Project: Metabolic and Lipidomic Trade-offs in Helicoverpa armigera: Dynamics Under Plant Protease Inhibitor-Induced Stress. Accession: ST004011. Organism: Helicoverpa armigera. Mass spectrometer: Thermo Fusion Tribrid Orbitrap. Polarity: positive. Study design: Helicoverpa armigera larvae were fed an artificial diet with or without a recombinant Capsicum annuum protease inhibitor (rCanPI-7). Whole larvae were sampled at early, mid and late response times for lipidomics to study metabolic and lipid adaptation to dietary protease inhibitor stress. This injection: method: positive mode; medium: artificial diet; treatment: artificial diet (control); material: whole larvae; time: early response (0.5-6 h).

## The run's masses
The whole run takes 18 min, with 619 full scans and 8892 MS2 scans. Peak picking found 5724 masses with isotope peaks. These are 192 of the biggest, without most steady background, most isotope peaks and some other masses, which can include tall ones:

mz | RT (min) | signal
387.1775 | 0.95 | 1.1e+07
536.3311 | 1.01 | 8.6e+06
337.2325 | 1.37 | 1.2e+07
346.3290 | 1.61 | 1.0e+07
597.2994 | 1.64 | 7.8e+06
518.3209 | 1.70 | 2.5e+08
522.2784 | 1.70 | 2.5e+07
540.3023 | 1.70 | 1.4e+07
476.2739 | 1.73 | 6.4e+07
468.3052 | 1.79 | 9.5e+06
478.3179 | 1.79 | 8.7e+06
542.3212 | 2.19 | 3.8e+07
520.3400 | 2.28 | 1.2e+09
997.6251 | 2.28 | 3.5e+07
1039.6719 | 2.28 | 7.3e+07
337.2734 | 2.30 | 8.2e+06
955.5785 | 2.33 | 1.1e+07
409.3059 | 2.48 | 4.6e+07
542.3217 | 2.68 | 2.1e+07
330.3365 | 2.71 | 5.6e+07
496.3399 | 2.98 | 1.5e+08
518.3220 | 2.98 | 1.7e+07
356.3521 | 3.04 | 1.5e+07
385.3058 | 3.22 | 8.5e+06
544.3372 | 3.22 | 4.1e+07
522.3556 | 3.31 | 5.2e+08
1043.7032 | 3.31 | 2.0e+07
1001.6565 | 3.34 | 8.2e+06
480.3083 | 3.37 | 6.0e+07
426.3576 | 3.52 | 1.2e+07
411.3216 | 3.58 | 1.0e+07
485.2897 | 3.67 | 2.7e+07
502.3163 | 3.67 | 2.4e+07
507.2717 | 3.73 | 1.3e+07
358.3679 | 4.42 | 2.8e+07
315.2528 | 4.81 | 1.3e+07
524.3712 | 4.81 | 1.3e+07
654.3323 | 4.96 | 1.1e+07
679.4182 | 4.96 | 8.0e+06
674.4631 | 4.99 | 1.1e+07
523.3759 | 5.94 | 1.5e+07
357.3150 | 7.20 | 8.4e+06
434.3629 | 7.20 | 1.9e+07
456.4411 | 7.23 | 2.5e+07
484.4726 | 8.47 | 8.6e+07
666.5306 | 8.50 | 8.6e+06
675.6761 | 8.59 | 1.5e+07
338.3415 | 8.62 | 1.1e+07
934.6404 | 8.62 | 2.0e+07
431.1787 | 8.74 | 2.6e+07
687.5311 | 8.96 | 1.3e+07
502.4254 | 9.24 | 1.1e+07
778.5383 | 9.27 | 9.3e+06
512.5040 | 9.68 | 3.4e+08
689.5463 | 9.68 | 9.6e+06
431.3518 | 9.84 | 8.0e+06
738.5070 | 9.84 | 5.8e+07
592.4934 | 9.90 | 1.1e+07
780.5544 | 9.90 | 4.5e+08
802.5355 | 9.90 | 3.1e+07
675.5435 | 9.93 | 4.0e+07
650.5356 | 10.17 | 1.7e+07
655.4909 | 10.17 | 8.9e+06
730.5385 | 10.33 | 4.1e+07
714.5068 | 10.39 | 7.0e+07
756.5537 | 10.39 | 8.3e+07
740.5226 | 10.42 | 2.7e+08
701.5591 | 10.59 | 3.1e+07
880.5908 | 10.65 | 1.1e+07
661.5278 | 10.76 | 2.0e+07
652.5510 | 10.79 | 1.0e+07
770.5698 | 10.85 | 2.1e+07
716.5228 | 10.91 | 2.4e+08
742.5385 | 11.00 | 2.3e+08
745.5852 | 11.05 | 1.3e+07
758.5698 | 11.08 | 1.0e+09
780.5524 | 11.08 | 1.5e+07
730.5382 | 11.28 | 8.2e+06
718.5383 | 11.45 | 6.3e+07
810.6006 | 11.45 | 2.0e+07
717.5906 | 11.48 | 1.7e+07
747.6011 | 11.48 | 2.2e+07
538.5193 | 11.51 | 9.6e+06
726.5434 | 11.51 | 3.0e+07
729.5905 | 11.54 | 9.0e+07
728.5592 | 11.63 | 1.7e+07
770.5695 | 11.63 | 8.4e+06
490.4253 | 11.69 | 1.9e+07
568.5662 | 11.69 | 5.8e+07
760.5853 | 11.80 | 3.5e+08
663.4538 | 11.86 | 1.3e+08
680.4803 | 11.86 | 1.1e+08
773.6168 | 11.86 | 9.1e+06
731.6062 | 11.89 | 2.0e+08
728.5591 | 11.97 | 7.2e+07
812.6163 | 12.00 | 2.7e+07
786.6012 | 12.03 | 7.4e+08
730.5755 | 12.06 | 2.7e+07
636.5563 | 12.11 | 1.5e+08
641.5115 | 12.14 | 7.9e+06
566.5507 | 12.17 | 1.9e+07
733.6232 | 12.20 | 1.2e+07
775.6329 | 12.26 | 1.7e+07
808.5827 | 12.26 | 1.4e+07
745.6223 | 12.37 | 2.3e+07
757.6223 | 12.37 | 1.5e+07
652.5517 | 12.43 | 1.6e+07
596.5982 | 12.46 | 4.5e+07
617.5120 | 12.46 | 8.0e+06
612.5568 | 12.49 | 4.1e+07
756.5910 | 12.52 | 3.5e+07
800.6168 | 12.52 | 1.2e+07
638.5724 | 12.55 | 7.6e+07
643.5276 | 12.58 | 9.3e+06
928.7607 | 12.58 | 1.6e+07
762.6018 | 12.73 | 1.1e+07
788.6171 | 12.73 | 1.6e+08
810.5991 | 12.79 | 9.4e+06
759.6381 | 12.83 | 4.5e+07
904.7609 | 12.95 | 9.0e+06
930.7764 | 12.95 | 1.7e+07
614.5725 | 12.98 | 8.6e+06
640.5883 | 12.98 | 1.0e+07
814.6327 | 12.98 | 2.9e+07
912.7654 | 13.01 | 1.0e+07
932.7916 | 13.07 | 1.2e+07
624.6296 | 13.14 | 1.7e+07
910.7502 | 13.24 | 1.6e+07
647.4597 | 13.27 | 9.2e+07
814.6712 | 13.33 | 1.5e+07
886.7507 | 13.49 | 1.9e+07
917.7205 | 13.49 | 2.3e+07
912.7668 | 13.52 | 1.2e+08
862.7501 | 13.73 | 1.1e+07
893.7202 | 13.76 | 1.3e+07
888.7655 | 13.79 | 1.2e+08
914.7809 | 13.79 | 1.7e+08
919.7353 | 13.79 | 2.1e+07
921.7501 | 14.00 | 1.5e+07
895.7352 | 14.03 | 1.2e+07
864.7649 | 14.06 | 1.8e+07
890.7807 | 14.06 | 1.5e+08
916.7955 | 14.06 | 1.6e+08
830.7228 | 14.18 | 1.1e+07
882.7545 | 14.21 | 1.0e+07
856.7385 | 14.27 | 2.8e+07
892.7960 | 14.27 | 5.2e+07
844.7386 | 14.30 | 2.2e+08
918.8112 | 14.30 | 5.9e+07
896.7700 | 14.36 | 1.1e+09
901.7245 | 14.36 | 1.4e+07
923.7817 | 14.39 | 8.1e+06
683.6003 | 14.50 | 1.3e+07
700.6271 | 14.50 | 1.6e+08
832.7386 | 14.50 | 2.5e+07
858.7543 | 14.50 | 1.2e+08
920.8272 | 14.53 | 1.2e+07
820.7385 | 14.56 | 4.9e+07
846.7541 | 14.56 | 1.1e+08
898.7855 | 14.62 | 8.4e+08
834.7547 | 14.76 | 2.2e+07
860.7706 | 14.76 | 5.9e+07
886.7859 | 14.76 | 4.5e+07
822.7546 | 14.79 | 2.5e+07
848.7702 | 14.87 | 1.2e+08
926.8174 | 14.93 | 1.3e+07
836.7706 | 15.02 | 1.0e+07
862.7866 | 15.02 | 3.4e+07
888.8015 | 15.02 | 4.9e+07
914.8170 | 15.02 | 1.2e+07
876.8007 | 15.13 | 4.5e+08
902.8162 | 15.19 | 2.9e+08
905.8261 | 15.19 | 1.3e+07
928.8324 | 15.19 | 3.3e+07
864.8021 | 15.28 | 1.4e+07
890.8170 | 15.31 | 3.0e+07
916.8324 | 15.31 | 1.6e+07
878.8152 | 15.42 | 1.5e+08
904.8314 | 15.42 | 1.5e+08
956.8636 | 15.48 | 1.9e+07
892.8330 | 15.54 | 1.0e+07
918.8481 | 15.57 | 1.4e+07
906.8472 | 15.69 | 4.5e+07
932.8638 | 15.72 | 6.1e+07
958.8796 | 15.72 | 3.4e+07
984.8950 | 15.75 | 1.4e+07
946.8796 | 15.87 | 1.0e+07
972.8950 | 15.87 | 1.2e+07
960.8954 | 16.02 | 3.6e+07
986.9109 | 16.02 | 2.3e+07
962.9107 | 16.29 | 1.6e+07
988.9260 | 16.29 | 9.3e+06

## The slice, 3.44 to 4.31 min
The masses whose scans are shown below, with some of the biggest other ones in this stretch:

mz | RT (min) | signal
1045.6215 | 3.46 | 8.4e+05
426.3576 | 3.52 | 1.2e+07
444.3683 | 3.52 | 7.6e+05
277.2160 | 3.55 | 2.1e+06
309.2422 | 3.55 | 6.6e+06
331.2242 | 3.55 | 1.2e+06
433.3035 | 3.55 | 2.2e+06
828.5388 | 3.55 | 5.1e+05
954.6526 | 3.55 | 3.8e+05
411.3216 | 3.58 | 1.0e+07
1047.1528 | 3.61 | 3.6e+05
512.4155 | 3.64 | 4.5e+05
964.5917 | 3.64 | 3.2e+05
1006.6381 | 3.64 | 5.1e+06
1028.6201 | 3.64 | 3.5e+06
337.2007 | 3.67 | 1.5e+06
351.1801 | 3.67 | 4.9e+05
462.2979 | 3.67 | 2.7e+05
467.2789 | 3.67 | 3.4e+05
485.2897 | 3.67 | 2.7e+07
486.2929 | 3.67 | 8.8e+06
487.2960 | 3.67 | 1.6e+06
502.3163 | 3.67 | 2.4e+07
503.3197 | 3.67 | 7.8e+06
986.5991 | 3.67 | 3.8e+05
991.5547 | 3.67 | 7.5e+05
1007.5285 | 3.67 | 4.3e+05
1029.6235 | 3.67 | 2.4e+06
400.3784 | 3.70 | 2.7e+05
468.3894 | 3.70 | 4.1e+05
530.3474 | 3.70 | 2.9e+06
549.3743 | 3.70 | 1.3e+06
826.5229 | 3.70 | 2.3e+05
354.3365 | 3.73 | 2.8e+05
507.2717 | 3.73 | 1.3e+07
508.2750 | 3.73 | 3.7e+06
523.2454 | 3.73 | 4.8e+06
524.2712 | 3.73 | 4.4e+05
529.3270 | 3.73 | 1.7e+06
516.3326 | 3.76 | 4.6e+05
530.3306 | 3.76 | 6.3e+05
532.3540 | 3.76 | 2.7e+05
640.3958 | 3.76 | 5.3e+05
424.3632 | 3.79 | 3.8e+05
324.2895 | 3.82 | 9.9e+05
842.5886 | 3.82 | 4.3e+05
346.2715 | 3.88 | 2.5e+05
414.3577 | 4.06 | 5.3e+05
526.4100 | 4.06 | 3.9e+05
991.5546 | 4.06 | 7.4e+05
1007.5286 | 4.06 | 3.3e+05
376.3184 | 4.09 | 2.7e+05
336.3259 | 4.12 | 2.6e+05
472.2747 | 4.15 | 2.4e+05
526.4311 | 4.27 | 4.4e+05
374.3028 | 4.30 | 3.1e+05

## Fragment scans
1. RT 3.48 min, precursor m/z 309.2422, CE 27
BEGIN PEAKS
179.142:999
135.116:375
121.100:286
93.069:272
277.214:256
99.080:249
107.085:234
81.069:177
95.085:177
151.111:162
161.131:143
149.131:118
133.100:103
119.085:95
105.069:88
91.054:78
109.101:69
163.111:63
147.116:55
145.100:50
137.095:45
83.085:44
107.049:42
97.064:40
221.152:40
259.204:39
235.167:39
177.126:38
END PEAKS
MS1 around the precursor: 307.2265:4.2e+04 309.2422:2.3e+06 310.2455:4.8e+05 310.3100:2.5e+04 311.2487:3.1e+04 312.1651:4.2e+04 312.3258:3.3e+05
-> Probably FA 18:3;O methyl ester, C19H32O3, as [M+H]+. Confidence 0.71.
Peaks: 277.214 = C18H29O2+ loss of CH4O | 179.142 = C12H19O+ | 163.111 = C11H15O+ | 161.131 = C12H17+ | 151.111 = C10H15O+ | 149.131 = C11H17+ | 147.116 = C11H15+ | 145.100 = C11H13+ | 137.095 = C9H13O+ | 135.116 = C10H15+ | 133.100 = C10H13+ | 121.100 = C9H13+ | 119.085 = C9H11+ | 109.101 = C8H13+ | 107.085 = C8H11+ | 107.049 = C7H7O+ | 105.069 = C8H9+ | 99.080 = C6H11O+ | 97.064 = C6H9O+ | 95.085 = C7H11+ | 93.069 = C7H9+ | 91.054 = C7H7+ | 83.085 = C6H11+ | 81.069 = C6H9+

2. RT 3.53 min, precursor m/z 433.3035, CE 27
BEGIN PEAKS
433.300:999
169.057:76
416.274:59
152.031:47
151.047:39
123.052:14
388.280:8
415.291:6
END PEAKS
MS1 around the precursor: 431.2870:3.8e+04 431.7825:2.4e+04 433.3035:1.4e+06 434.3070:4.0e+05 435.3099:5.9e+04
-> Probably FA 18:1 amide of glutamine, C23H42N2O4, as [M+Na]+. Confidence 0.75.
Peaks: 433.300 = precursor | 416.274 = C23H39NNaO4+ loss of NH3 | 415.291 = C23H40N2NaO3+ loss of H2O | 388.280 = C22H39NNaO3+ loss of CH3NO | 169.057 = C5H10N2NaO3+ | 152.031 = C5H7NNaO3+ | 151.047 = C5H8N2NaO2+ | 123.052 = C4H8N2NaO+

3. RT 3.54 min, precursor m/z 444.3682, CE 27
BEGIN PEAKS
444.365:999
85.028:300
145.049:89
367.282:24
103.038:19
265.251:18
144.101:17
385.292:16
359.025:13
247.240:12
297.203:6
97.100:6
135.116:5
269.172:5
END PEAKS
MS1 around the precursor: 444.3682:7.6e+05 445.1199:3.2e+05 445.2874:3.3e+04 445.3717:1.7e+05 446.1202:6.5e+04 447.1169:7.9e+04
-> Level 3: CAR 18:0;O | C25H49NO5 | [M+H]+.
Peaks: 444.365 = precursor | 385.292 = C22H41O5+ loss of C3H9N | 367.282 = C22H39O4+ | 265.251 = C18H33O+ | 145.049 = C6H9O4+ | 144.101 = C7H14NO2+ | 103.038 = C4H7O3+ | 85.028 = C4H5O2+

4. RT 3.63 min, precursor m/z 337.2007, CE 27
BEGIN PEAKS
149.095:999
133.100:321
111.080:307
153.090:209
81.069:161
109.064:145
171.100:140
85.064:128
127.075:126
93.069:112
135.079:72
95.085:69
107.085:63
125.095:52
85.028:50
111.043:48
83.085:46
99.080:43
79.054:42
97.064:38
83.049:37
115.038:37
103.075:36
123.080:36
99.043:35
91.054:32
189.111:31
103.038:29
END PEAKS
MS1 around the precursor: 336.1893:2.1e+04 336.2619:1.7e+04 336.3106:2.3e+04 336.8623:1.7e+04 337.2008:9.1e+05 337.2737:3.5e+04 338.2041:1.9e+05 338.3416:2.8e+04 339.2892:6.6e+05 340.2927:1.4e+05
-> The ion is C19H29O5+. May be an in-source fragment. Confidence 0.99.
Peaks: 171.100 = C9H15O3+ | 153.090 = C9H13O2+ | 149.095 = C10H13O+ | 135.079 = C9H11O+ | 133.100 = C10H13+ | 127.075 = C7H11O2+ | 125.095 = C8H13O+ | 111.080 = C7H11O+ | 111.043 = C6H7O2+ | 109.064 = C7H9O+ | 107.085 = C8H11+ | 99.080 = C6H11O+ | 95.085 = C7H11+ | 93.069 = C7H9+ | 85.064 = C5H9O+ | 85.028 = C4H5O2+ | 83.085 = C6H11+ | 81.069 = C6H9+ | 79.054 = C6H7+

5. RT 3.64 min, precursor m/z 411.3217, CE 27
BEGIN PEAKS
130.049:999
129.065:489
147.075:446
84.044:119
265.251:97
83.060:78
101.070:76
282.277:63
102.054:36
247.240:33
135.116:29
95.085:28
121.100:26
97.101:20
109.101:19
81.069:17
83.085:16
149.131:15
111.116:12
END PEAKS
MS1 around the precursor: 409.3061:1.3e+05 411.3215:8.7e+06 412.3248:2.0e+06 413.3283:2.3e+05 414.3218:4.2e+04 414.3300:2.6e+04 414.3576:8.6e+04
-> Appears at about the same time as scan 2, and the two masses fit one molecule, C23H42N2O4, as [M+Na]+ there and [M+H]+ here. So this ion is probably C23H43N2O4+.
Peaks: 282.277 = C18H36NO+ | 265.251 = C18H33O+ | 147.075 = C5H11N2O3+ | 130.049 = C5H8NO3+ | 129.065 = C5H9N2O2+ | 101.070 = C4H9N2O+ | 84.044 = C4H6NO+ | 83.060 = C4H7N2+

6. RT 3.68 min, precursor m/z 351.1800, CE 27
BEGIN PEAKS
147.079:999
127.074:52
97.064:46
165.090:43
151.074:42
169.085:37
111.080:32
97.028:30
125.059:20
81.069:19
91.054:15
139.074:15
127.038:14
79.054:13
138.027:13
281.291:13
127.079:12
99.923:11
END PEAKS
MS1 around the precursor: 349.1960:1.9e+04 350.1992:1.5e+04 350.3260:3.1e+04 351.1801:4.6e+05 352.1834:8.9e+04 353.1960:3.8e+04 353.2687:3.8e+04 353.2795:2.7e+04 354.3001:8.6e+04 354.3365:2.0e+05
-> The ion is C19H27O6+. Confidence 0.99.
Peaks: 165.090 = C10H13O2+ | 151.074 = C9H11O2+ | 147.079 = C10H11O+ | 127.074 = C7H11O2+ | 97.064 = C6H9O+

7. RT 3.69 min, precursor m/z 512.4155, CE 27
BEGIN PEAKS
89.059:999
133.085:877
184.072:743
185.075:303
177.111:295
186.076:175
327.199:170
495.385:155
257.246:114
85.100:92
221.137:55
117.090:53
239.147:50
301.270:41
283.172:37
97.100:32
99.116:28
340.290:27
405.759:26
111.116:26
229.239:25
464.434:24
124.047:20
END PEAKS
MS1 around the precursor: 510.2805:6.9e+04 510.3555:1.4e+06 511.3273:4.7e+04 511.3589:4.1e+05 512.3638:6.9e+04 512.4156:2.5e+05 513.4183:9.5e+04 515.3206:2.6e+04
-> Mass differences fit NH3 to 495.385. Small ions: 133.085 C6H13O3+, 117.090 C6H13O2+, 89.059 C4H9O2+, 85.100 C6H13+. Commonly read as 133.085 (polyethylene glycol unit), 89.059 (polyethylene glycol unit), though other structures fit.

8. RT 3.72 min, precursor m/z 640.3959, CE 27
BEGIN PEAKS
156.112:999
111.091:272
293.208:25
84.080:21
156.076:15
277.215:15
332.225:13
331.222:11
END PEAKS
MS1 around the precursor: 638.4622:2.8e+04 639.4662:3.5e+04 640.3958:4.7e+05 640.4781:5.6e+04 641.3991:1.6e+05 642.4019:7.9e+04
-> Small ions: 156.112 C7H14N3O+, 111.091 C6H11N2+. Formula candidates: C36H54N3O7+, score 0.48.

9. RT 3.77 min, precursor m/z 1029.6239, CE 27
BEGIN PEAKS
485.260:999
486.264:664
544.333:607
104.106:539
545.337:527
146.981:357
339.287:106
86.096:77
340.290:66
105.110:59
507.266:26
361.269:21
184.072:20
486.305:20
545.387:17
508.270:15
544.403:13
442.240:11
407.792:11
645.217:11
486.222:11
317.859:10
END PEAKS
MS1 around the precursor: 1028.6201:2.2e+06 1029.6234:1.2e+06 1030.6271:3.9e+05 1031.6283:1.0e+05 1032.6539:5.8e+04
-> Small ions: 104.106 C5H14NO+, 86.096 C5H12N+. Commonly read as 104.106 (choline), though other structures fit.

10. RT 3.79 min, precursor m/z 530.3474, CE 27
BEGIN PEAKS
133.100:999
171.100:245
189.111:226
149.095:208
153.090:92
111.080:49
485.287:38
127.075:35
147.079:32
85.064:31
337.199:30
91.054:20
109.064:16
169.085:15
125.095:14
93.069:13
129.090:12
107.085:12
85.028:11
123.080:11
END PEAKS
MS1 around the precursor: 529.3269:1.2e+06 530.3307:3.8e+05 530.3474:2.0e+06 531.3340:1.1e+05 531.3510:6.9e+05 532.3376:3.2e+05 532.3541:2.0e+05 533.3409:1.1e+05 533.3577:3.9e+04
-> The ion is C31H48NO6+. Confidence 0.97.
Peaks: 189.111 = C9H17O4+ | 171.100 = C9H15O3+ | 153.090 = C9H13O2+ | 149.095 = C10H13O+ | 133.100 = C10H13+ | 111.080 = C7H11O+

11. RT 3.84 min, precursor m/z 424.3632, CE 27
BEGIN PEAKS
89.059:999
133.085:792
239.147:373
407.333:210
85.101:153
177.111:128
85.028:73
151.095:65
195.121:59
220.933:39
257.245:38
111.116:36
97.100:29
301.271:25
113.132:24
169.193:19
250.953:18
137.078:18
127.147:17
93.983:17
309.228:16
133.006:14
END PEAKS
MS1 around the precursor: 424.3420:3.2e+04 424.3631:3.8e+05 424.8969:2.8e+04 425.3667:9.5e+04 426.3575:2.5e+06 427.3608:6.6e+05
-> Likely Laureth-5, CCCCCCCCCCCCOCCOCCOCCOCCOCCO or a close isomer (C22H46O6, [M+NH4]+). Confidence 0.81. Class: Organooxygen compounds.
Peaks: 407.333 = C22H47O6+ loss of NH3 | 239.147 = C10H23O6+ | 195.121 = C8H19O5+ | 151.095 = C6H15O4+ | 85.101 = C6H13+ | 85.028 = C4H5O2+

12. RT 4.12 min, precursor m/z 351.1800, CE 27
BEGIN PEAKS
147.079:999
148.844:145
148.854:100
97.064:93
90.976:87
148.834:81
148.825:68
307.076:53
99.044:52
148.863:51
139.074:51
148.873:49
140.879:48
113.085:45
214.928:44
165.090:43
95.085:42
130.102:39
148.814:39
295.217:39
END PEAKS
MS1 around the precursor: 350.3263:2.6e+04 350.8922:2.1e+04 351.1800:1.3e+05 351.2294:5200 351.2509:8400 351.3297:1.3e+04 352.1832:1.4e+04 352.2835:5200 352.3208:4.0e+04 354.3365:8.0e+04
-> The ion is C19H27O6+. A better scan would help confirm this. Confidence 0.97.
Peaks: 165.090 = C10H13O2+ | 147.079 = C10H11O+ | 139.074 = C8H11O2+ | 99.044 = C5H7O2+ | 97.064 = C6H9O+ | 95.085 = C7H11+

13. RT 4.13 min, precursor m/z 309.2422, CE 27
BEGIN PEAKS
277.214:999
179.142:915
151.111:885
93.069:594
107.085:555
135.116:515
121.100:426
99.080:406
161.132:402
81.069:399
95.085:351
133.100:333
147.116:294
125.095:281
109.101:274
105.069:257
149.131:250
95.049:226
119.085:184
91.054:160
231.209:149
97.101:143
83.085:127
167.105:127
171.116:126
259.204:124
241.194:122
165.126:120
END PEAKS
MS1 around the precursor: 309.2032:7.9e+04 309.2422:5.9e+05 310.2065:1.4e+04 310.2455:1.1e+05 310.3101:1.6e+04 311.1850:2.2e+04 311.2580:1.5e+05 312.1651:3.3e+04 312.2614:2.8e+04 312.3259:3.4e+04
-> Probably FA 18:3;O methyl ester, C19H32O3, as [M+H]+. Confidence 0.74.
Peaks: 277.214 = C18H29O2+ loss of CH4O | 259.204 = C18H27O+ | 241.194 = C18H25+ | 231.209 = C17H27+ loss of C2H6O3 | 179.142 = C12H19O+ | 167.105 = C10H15O2+ | 165.126 = C11H17O+ | 161.132 = C12H17+ | 151.111 = C10H15O+ | 149.131 = C11H17+ | 147.116 = C11H15+ | 135.116 = C10H15+ | 133.100 = C10H13+ | 125.095 = C8H13O+ | 121.100 = C9H13+ | 119.085 = C9H11+ | 109.101 = C8H13+ | 107.085 = C8H11+ | 105.069 = C8H9+ | 99.080 = C6H11O+ | 97.101 = C7H13+ | 95.085 = C7H11+ | 95.049 = C6H7O+ | 93.069 = C7H9+ | 91.054 = C7H7+ | 83.085 = C6H11+ | 81.069 = C6H9+

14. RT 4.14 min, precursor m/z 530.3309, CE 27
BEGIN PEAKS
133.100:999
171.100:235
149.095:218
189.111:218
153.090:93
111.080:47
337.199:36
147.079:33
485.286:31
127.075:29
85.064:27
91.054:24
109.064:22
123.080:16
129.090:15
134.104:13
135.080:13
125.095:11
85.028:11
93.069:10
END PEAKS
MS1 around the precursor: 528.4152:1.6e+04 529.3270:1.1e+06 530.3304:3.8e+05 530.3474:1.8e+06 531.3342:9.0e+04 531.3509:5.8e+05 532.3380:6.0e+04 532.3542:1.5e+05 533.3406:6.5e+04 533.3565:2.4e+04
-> Small ions: 171.100 C9H15O3+, 149.095 C10H13O+, 133.100 C10H13+. Formula candidates: C27H48NO9+, score 0.47. The spectrum may be mixed.

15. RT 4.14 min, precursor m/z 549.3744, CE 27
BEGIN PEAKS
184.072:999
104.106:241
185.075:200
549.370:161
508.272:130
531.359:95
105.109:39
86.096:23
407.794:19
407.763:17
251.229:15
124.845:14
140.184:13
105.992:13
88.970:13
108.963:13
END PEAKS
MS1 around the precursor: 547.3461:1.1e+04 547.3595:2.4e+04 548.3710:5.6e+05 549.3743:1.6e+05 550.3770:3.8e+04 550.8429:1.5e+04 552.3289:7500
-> A weak lead: LPC 20:2, C28H54NO7P, [M+H]+. The selected precursor is its M+1 isotope peak. Confidence 0.62.

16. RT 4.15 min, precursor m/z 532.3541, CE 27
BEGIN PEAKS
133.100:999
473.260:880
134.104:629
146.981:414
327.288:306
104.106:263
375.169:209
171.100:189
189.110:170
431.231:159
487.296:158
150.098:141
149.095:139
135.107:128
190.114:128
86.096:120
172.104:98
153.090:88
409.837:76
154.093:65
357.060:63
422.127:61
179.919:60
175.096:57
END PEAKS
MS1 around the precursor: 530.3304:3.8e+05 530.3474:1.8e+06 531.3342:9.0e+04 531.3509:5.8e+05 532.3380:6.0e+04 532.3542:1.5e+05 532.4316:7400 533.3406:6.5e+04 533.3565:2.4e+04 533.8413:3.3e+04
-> Ion formula probably C31H48NO6+. The selected precursor is its M+2 isotope peak.

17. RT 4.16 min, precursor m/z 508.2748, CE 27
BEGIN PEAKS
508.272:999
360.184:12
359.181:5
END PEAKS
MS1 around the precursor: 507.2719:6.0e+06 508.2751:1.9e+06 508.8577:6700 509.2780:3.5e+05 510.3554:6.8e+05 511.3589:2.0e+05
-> [M+Na]+ of C29H40O6; best candidate, uncertain: CCCc1ccc(C2OC(C(O)CO)C3OC(c4ccc(CCC)cc4)OC(CCC)C3O2)cc1. The selected precursor is its M+1 isotope peak. Confidence 0.51.

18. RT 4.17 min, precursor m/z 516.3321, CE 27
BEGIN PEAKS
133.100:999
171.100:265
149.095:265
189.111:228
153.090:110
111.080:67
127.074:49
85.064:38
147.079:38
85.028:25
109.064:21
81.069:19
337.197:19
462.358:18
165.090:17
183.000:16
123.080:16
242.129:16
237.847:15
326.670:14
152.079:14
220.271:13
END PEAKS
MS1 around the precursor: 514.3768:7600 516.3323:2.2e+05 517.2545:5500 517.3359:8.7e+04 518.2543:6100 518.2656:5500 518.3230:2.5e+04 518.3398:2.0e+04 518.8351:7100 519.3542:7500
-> Formula candidates: C30H46NO6+, score 0.84. Assuming C30H46NO6+: peaks explained: 189.111 C9H17O4+, 171.100 C9H15O3+, 153.090 C9H13O2+, 149.095 C10H13O+, 133.100 C10H13+, 127.074 C7H11O2+, 111.080 C7H11O+.

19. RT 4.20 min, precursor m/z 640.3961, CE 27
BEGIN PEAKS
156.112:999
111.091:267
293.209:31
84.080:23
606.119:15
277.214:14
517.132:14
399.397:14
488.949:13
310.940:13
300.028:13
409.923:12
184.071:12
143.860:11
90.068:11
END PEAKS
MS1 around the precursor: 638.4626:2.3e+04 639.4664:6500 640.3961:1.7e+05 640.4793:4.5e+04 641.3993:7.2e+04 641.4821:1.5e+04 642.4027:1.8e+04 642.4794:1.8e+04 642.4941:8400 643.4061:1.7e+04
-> Small ions: 156.112 C7H14N3O+, 111.091 C6H11N2+. Formula candidates: C36H54N3O7+, score 0.43.

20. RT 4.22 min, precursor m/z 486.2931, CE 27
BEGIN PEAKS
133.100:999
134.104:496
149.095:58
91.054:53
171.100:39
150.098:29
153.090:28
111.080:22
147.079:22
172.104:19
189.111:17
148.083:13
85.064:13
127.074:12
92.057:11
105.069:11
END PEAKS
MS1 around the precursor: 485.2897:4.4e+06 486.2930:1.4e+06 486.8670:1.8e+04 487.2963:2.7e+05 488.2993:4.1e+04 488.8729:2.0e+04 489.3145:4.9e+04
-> [M+H]+ of C29H40O6; best candidate, uncertain: CCCc1ccc(C2OC(C(O)CO)C3OC(c4ccc(CCC)cc4)OC(CCC)C3O2)cc1. The selected precursor is its M+1 isotope peak. Confidence 0.69.

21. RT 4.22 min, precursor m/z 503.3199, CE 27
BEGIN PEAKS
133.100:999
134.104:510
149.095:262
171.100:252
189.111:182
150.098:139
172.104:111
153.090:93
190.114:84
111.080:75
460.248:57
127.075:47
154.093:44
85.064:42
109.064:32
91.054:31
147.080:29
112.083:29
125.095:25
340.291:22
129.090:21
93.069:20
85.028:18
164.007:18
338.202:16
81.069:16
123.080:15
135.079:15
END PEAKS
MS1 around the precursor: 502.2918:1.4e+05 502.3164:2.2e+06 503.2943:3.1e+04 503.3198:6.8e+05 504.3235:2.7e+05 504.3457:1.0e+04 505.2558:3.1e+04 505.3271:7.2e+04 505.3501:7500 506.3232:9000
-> [M+NH4]+ of C29H40O6, probably CCCc1ccc(C2OC(C(O)CO)C3OC(c4ccc(CCC)cc4)OC(CCC)C3O2)cc1. The selected precursor is its M+1 isotope peak. Confidence 0.75.

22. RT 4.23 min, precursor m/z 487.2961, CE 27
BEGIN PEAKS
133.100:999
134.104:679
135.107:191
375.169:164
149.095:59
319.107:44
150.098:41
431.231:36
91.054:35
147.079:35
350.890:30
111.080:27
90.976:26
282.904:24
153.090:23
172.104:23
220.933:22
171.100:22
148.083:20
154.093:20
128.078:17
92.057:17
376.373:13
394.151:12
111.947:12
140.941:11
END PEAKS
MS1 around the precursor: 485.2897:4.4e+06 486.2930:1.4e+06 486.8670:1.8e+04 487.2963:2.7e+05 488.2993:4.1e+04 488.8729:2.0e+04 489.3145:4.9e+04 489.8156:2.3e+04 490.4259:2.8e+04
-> Ion formula probably C29H41O6+. The selected precursor is its M+2 isotope peak.

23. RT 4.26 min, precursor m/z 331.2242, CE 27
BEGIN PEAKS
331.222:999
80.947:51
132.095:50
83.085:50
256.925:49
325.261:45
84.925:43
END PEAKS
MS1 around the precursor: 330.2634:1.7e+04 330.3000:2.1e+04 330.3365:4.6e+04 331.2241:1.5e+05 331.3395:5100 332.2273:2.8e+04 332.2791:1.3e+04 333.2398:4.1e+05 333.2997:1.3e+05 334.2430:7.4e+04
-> This mass peaks at the same time as that of scan 1, and together they fit one molecule, C19H32O3, as [M+H]+ there and [M+Na]+ here. So this ion is probably C19H32NaO3+.

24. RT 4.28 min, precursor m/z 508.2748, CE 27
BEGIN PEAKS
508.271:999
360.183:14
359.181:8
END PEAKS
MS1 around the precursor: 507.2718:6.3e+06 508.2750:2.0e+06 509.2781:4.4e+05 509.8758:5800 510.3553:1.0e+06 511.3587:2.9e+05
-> [M+Na]+ of C29H40O6; best candidate, uncertain: CCCc1ccc(C2OC(C(O)CO)C3OC(c4ccc(CCC)cc4)OC(CCC)C3O2)cc1. The selected precursor is its M+1 isotope peak. Confidence 0.51.

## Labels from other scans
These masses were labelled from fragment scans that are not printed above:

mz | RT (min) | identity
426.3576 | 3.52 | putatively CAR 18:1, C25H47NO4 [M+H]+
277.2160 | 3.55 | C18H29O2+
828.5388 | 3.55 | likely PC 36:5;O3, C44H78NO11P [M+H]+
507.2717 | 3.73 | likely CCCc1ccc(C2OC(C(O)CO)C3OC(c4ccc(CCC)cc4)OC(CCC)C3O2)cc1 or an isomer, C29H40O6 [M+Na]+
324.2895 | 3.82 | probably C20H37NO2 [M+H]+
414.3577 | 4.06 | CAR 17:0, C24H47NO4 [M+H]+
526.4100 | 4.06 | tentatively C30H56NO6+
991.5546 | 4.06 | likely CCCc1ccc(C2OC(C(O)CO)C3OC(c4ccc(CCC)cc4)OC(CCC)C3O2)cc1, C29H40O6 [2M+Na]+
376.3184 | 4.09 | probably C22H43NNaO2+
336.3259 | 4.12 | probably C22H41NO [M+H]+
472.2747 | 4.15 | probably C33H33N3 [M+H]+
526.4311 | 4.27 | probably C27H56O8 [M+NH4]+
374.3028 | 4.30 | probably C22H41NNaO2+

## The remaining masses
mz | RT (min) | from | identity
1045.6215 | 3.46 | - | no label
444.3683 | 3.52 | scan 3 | CAR 18:0;O, C25H49NO5 [M+H]+
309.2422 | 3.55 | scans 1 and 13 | likely FA 18:3;O methyl ester, C19H32O3 [M+H]+
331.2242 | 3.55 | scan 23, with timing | probably [M+Na]+ of the molecule that gives 309.2422 (likely FA 18:3;O methyl ester)
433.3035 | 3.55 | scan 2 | likely FA 18:1 amide of glutamine, C23H42N2O4 [M+Na]+
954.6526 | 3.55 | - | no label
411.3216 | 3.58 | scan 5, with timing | probably [M+H]+ of the molecule that gives 433.3035 (likely FA 18:1 amide of glutamine)
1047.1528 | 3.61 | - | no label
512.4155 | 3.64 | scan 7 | no label
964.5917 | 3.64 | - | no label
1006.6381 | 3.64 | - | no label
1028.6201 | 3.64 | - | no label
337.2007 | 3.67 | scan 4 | C19H29O5+
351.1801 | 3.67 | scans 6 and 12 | C19H27O6+
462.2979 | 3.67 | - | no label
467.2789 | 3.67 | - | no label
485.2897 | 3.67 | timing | probably [M+H]+ of the molecule that gives 507.2717 (C29H40O6)
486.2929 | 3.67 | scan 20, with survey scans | probably an isotope peak of 485.2897
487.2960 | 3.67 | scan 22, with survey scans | probably an isotope peak of 485.2897
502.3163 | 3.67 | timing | probably [M+NH4]+ of the molecule that gives 507.2717 (C29H40O6)
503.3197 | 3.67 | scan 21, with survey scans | probably an isotope peak of 502.3163
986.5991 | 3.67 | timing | probably [2M+NH4]+ of the molecule that gives 507.2717 (C29H40O6)
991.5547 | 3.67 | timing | probably [2M+Na]+ of the molecule that gives 507.2717 (C29H40O6)
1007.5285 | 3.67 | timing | probably [2M+K]+ of the molecule that gives 507.2717 (C29H40O6)
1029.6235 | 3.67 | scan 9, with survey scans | probably an isotope peak of 1028.6201
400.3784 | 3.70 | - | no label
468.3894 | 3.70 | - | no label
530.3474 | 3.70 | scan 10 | C31H48NO6+
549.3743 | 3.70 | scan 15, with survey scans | probably an isotope peak of 548.3710
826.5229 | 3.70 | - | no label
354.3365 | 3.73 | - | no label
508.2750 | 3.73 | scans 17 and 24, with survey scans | probably an isotope peak of 507.2717
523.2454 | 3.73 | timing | probably [M+K]+ of the molecule that gives 507.2717 (C29H40O6)
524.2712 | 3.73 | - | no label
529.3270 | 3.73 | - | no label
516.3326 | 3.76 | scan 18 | no label
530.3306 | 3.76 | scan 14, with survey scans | probably an isotope peak of 529.3270
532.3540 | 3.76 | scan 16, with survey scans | probably an isotope peak of 530.3474
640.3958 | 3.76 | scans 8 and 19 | no label
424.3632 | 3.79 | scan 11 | likely Laureth-5 or an isomer, C22H46O6 [M+NH4]+, usually a lab contaminant
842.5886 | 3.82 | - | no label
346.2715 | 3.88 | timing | probably [M+Na]+ of the molecule that gives 324.2895 (C20H37NO2)
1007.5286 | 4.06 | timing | probably [2M+K]+ of the molecule that gives 991.5546 (C29H40O6)

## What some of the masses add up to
- At 3.55 min, 2 masses probably come from one molecule, likely FA 18:3;O methyl ester (C19H32O3): 309.2422 [M+H]+ and 331.2242 [M+Na]+.
- At 3.55 min, 2 masses probably come from one molecule, likely FA 18:1 amide of glutamine (C23H42N2O4): 433.3035 [M+Na]+ and 411.3216 [M+H]+.
- At 3.73 min, 7 masses probably come from one molecule, likely CCCc1ccc(C2OC(C(O)CO)C3OC(c4ccc(CCC)cc4)OC(CCC)C3O2)cc1 or an isomer (C29H40O6): 507.2717 [M+Na]+, 485.2897 [M+H]+, 502.3163 [M+NH4]+, 523.2454 [M+K]+, 991.5547 [2M+Na]+, 986.5991 [2M+NH4]+ and 1007.5285 [2M+K]+.
- At 3.82 min, 2 masses probably come from one molecule, C20H37NO2: 324.2895 [M+H]+ and 346.2715 [M+Na]+.
- At 4.06 min, 2 masses probably come from one molecule, likely CCCc1ccc(C2OC(C(O)CO)C3OC(c4ccc(CCC)cc4)OC(CCC)C3O2)cc1 (C29H40O6): 991.5546 [2M+Na]+ and 1007.5286 [2M+K]+.